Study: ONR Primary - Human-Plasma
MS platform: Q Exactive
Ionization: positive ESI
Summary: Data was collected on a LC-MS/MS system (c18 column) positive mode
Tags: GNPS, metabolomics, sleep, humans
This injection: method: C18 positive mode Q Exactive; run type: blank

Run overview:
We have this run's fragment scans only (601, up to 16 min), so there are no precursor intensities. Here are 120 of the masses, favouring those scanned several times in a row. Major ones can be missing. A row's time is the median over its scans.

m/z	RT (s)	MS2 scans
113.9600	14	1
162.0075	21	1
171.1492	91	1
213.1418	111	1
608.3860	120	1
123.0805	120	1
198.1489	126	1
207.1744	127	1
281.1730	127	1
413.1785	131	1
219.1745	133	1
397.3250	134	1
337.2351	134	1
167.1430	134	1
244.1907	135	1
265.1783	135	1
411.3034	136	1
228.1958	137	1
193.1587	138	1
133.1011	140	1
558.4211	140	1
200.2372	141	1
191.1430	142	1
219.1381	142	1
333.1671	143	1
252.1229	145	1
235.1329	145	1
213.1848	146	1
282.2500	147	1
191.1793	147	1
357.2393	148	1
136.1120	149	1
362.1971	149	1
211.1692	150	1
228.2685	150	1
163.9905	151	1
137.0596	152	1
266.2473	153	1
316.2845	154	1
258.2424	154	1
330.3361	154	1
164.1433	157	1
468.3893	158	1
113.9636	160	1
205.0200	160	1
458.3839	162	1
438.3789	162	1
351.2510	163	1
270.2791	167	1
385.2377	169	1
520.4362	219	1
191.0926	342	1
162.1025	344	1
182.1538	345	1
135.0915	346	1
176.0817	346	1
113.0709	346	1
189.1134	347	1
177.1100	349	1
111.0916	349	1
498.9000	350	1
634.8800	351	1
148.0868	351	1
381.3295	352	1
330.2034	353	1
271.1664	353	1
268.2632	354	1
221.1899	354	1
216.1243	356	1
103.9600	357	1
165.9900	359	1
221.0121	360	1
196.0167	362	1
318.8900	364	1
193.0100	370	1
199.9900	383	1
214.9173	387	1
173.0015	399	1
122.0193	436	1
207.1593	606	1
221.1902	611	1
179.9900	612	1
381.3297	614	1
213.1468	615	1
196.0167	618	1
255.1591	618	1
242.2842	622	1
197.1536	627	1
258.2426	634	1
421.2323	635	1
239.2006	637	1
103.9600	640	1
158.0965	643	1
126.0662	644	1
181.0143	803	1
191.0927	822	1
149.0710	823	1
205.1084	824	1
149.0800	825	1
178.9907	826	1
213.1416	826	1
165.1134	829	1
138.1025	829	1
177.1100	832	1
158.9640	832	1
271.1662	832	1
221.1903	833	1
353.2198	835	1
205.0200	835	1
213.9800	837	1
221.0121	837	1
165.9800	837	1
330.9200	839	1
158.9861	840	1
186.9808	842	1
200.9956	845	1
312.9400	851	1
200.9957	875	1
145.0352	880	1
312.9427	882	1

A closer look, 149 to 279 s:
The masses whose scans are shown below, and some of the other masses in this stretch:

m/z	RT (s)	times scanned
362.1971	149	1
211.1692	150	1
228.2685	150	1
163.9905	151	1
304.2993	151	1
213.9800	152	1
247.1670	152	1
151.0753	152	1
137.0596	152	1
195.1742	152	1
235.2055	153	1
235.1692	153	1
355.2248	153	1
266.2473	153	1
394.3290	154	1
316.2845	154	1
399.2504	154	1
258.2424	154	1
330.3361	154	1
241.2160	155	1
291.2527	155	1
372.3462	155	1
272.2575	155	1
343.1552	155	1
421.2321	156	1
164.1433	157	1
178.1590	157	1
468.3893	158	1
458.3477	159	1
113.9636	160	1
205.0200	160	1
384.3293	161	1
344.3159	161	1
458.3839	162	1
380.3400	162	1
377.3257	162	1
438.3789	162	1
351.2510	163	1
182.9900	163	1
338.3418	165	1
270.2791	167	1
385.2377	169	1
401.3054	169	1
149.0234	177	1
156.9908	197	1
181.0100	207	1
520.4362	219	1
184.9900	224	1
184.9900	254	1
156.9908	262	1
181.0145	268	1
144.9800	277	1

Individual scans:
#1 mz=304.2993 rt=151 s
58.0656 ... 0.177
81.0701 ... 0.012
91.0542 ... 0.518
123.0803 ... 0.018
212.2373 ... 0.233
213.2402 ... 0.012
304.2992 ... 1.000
The ion is C21H38N+. (p = 1.00). Likely class: Benzene and substituted derivatives.
Peak assignments:
304.2992 C21H38N+ precursor
212.2373 C14H30N+
91.0542 C7H7+
58.0656 C3H8N+

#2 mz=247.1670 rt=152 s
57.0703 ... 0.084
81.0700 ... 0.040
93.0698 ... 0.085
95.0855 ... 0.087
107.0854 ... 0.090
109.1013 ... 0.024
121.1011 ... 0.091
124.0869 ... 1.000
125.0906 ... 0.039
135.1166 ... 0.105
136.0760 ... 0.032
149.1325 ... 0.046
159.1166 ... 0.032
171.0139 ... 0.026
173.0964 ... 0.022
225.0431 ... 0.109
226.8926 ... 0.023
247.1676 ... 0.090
The ion is C12H19N6+. (p = 0.98).
Peak assignments:
247.1676 C12H19N6+ precursor
124.0869 C6H10N3+
107.0854 C8H11+
95.0855 C7H11+
93.0698 C7H9+
81.0700 C6H9+
57.0703 C4H9+

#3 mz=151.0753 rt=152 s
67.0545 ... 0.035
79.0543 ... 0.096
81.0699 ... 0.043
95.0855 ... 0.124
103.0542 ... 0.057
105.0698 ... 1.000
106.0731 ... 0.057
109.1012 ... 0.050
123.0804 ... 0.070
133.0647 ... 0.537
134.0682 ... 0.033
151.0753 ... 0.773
C9H11O2+; most likely C9H10O2 as [M+H]+. No structure assigned. (p = 0.96).
Peak assignments:
151.0753 C9H11O2+ precursor
133.0647 C9H9O+
123.0804 C8H11O+
105.0698 C8H9+
103.0542 C8H7+
95.0855 C7H11+
81.0699 C6H9+
79.0543 C6H7+

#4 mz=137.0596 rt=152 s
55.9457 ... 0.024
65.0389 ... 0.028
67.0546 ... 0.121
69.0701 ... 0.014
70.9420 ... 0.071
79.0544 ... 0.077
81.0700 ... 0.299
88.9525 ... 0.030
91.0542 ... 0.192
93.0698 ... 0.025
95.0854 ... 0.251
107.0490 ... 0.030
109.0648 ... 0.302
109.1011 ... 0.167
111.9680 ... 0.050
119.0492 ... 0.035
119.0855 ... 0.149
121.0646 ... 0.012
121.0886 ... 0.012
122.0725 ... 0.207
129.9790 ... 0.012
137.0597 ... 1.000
The ion is C8H9O2+. (p = 1.00).
Possible structures for C8H8O2 [M+H]+ (probability):
Phenylacetic acid, O=C(O)Cc1ccccc1, p=0.10
something else, p=0.90
Peak assignments:
137.0597 C8H9O2+ precursor
119.0492 C8H7O+
109.0648 C7H9O+
107.0490 C7H7O+
93.0698 C7H9+
91.0542 C7H7+
81.0700 C6H9+
79.0544 C6H7+
67.0546 C5H7+
65.0389 C5H5+

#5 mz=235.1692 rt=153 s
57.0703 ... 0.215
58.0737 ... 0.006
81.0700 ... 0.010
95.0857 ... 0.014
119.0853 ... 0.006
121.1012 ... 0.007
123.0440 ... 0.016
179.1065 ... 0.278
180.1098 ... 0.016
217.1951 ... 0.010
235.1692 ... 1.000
The ion is C15H23O2+. (p = 1.00).
Peak assignments:
235.1692 C15H23O2+ precursor
179.1065 C11H15O2+
123.0440 C7H7O2+
95.0857 C7H11+
57.0703 C4H9+

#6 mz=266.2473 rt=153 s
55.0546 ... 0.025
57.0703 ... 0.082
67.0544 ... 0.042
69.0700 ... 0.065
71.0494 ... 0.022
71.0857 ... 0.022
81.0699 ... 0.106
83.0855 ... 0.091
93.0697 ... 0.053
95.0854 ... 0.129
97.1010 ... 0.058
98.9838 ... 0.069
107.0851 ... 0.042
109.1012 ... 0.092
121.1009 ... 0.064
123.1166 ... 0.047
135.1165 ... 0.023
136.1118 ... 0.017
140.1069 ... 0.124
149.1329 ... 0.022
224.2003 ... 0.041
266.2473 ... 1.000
The ion is C17H32NO+. (p = 0.95).
Peak assignments:
266.2473 C17H32NO+ precursor
224.2003 C14H26NO+
149.1329 C11H17+
140.1069 C8H14NO+
136.1118 C9H14N+
135.1165 C10H15+
123.1166 C9H15+
121.1009 C9H13+
109.1012 C8H13+
107.0851 C8H11+
97.1010 C7H13+
95.0854 C7H11+
93.0697 C7H9+
83.0855 C6H11+
81.0699 C6H9+
71.0857 C5H11+
71.0494 C4H7O+
69.0700 C5H9+
67.0544 C5H7+
57.0703 C4H9+
55.0546 C4H7+

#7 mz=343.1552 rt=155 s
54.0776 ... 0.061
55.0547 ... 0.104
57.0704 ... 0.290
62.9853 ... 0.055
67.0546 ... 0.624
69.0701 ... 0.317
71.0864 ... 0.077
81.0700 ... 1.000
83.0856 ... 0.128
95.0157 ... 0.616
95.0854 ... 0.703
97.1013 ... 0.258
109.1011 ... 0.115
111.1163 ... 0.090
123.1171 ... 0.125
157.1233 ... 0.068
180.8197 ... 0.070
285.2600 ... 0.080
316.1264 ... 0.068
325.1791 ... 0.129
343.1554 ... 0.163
Ranked ion formulas (unconfirmed): C21H19N4O+ 0.30; C20H23O5+ 0.15.

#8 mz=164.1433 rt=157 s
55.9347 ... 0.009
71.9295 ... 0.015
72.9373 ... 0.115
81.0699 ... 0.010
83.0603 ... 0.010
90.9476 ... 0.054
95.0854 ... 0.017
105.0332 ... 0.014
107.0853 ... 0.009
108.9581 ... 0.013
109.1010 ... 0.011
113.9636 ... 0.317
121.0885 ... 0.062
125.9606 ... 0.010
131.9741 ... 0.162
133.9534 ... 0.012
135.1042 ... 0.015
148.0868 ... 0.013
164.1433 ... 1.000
Reads as inorganic or metal-containing ion. (p = 0.80)

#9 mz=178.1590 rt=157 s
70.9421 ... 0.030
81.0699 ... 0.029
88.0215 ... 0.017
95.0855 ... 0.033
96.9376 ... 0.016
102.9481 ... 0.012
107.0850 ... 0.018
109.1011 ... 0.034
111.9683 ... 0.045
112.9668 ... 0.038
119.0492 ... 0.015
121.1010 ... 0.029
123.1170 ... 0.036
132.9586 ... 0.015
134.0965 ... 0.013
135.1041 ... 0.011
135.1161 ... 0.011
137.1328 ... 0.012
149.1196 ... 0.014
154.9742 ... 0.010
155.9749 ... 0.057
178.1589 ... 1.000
Best ion formula, uncertain: C12H20N+.

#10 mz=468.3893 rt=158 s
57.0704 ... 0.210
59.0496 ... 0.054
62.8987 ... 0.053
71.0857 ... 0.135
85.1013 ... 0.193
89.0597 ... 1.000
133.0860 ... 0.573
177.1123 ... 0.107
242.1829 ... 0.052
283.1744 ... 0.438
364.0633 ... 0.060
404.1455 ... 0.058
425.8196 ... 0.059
Tentatively Hexaethylene glycol monododecyl ether, CCCCCCCCCCCCOCCOCCOCCOCCOCCOCCO or a related isomer (C24H50O7, [M+NH4]+). (p = 0.54).
Peak assignments:
283.1744 C12H27O7+
85.1013 C6H13+
71.0857 C5H11+
59.0496 C3H7O+
57.0704 C4H9+

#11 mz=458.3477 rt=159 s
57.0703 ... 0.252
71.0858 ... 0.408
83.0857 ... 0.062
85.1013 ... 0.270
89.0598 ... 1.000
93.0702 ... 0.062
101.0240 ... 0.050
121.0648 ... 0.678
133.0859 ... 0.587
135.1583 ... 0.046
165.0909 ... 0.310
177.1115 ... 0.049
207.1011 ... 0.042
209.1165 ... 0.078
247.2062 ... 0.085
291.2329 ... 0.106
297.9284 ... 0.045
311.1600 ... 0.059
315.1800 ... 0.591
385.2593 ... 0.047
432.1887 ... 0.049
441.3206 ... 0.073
C25H48NO6+; most likely C25H44O6 as [M+NH4]+. No structure assigned. (p = 0.96). Likely class: Benzene and substituted derivatives.
Possible structures for C25H44O6 [M+NH4]+ (probability):
CCCCCCC(C)(C)c1ccc(OCCOCCOCCOCCOCCO)cc1, p=0.28
CCCCCCCCCc1ccc(OCCOCCOCCOCCOCCO)cc1, p=0.14
something else, p=0.58
Peak assignments:
441.3206 C25H45O6+
385.2593 C21H37O6+
315.1800 C16H27O6+
247.2062 C17H27O+
209.1165 C12H17O3+
207.1011 C12H15O3+
165.0909 C10H13O2+
121.0648 C8H9O+
101.0240 C4H5O3+
93.0702 C7H9+
85.1013 C6H13+
83.0857 C6H11+
71.0858 C5H11+
57.0703 C4H9+

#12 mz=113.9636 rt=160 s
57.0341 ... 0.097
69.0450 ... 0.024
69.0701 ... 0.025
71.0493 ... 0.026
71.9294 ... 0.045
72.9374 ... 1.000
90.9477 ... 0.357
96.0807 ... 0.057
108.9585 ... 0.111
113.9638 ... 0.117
Likely iron adduct ion: FeC2H4NO+. (p = 0.97)

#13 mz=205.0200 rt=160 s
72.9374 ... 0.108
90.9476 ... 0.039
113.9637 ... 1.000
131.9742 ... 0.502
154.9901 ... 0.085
Reads as inorganic or metal-containing ion. (p = 0.80)

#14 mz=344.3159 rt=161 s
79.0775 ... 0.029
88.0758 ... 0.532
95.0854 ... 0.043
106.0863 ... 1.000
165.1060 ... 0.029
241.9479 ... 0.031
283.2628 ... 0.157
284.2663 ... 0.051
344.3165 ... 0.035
[M+H]+ of C20H41NO3; probably N,N-bis(2-hydroxyethyl)hexadecanamide, CCCCCCCCCCCCCCCC(=O)N(CCO)CCO or a near isomer. (p = 0.78). Likely class: Fatty Acyls.
Peak assignments:
344.3165 C20H42NO3+ precursor
283.2628 C18H35O2+
106.0863 C4H12NO2+
95.0854 C7H11+
88.0758 C4H10NO+

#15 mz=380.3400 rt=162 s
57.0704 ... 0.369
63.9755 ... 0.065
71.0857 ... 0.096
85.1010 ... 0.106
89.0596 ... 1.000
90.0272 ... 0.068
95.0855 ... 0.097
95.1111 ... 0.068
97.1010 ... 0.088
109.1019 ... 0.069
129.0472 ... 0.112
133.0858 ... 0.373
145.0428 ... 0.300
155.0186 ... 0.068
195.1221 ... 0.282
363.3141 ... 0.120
Precursor loses NH3 to 363.3141.

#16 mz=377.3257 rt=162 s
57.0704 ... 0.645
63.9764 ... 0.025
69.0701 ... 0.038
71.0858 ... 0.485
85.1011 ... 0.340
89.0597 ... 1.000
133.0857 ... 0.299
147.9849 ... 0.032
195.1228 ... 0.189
Tentatively 2-[2-[2-(2-tridecoxyethoxy)ethoxy]ethoxy]ethanol, CCCCCCCCCCCCCOCCOCCOCCOCCO or a related isomer (C21H44O5, [M+H]+). (p = 0.58). Likely class: Organooxygen compounds.
Peak assignments:
195.1228 C8H19O5+
85.1011 C6H13+
71.0858 C5H11+
57.0704 C4H9+

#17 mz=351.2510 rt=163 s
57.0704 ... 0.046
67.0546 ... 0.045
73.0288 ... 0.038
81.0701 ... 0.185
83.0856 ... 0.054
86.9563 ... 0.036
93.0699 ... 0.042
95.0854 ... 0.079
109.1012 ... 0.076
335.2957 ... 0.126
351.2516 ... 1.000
Unknown.

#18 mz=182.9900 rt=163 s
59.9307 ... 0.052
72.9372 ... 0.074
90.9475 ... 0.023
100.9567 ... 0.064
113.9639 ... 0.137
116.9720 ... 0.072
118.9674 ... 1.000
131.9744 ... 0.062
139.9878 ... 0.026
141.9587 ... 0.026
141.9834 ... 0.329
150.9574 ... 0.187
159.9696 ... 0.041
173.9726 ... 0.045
Reads as inorganic or metal-containing ion. (p = 0.80)

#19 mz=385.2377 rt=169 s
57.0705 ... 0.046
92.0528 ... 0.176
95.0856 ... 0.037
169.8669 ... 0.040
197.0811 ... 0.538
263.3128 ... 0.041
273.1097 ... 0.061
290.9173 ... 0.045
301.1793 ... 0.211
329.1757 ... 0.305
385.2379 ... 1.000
C24H33O4+; most likely C24H32O4 as [M+H]+. No structure assigned. (p = 0.74).
Peak assignments:
385.2379 C24H33O4+ precursor
329.1757 C20H25O4+
301.1793 C19H25O3+
197.0811 C10H13O4+
95.0856 C7H11+
57.0705 C4H9+

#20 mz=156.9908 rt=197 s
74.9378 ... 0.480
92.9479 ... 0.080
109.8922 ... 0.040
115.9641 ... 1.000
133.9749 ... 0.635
Reads as inorganic or metal-containing ion. (p = 0.80)

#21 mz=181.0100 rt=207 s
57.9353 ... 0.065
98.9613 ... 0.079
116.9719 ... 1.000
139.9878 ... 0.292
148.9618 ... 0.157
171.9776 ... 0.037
Reads as inorganic or metal-containing ion. (p = 0.80)

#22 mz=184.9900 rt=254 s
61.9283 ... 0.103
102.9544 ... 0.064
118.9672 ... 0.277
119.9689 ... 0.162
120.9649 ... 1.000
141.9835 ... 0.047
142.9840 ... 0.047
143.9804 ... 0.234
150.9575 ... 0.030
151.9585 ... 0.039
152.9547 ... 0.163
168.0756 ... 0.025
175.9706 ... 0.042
Reads as inorganic or metal-containing ion. (p = 0.80)

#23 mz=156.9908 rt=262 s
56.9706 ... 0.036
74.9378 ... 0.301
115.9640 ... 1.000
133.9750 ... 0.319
Likely nickel adduct ion: NiC4H7N2O+. (p = 0.84)

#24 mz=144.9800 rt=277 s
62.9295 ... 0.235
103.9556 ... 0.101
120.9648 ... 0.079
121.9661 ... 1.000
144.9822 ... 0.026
Reads as inorganic or metal-containing ion. This scan alone may not settle the call. (p = 0.78)

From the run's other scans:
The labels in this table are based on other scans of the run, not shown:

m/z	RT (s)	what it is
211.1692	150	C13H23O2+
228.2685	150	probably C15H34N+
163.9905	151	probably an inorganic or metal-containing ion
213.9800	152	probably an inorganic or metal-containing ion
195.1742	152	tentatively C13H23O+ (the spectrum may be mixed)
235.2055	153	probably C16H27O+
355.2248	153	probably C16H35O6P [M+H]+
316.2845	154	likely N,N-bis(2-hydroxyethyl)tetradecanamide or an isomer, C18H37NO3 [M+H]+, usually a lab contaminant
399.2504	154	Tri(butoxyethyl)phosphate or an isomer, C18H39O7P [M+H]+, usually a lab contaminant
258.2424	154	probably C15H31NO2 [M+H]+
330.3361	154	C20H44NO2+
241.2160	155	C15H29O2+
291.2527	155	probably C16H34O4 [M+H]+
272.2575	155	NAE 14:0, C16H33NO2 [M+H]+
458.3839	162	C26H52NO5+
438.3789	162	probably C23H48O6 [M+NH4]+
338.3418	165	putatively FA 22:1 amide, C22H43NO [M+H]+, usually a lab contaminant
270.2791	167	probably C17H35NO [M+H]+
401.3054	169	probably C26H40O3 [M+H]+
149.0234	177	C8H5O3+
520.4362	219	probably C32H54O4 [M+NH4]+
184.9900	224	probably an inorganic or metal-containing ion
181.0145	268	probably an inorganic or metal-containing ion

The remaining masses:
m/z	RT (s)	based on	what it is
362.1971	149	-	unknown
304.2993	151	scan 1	C21H38N+
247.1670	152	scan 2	C12H19N6+
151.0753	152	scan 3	probably C9H10O2 [M+H]+
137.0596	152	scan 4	C8H9O2+
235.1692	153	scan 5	C15H23O2+
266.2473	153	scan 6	C17H32NO+
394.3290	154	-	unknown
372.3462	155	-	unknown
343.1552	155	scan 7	unknown
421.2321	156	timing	probably [M+Na]+ of the molecule that gives 399.2504 (Tri(butoxyethyl)phosphate or an isomer), usually a lab contaminant
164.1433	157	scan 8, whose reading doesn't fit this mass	unknown
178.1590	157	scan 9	tentatively C12H20N+
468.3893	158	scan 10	tentatively Hexaethylene glycol monododecyl ether or an isomer, C24H50O7 [M+NH4]+, usually a lab contaminant
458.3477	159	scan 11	probably C25H44O6 [M+NH4]+
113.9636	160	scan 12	probably an iron adduct ion
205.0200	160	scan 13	probably an inorganic or metal-containing ion
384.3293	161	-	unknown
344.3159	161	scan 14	likely N,N-bis(2-hydroxyethyl)hexadecanamide or an isomer, C20H41NO3 [M+H]+, usually a lab contaminant
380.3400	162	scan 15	unknown
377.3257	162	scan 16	tentatively 2-[2-[2-(2-tridecoxyethoxy)ethoxy]ethoxy]ethanol or an isomer, C21H44O5 [M+H]+, usually a lab contaminant
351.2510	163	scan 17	unknown
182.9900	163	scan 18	probably an inorganic or metal-containing ion
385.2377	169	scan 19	probably C24H32O4 [M+H]+
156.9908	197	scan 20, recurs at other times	probably an inorganic or metal-containing ion (perhaps background, or a peak's tail)
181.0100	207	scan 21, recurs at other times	probably an inorganic or metal-containing ion (perhaps background, or a peak's tail)
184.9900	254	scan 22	probably an inorganic or metal-containing ion
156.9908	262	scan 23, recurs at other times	probably a nickel adduct ion (perhaps background, or a peak's tail)
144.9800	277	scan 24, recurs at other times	probably an inorganic or metal-containing ion (perhaps background, or a peak's tail)

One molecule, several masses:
- At 154 s, 2 masses probably come from one molecule, Tri(butoxyethyl)phosphate or an isomer (C18H39O7P), usually a lab contaminant: 399.2504 [M+H]+ and 421.2321 [M+Na]+.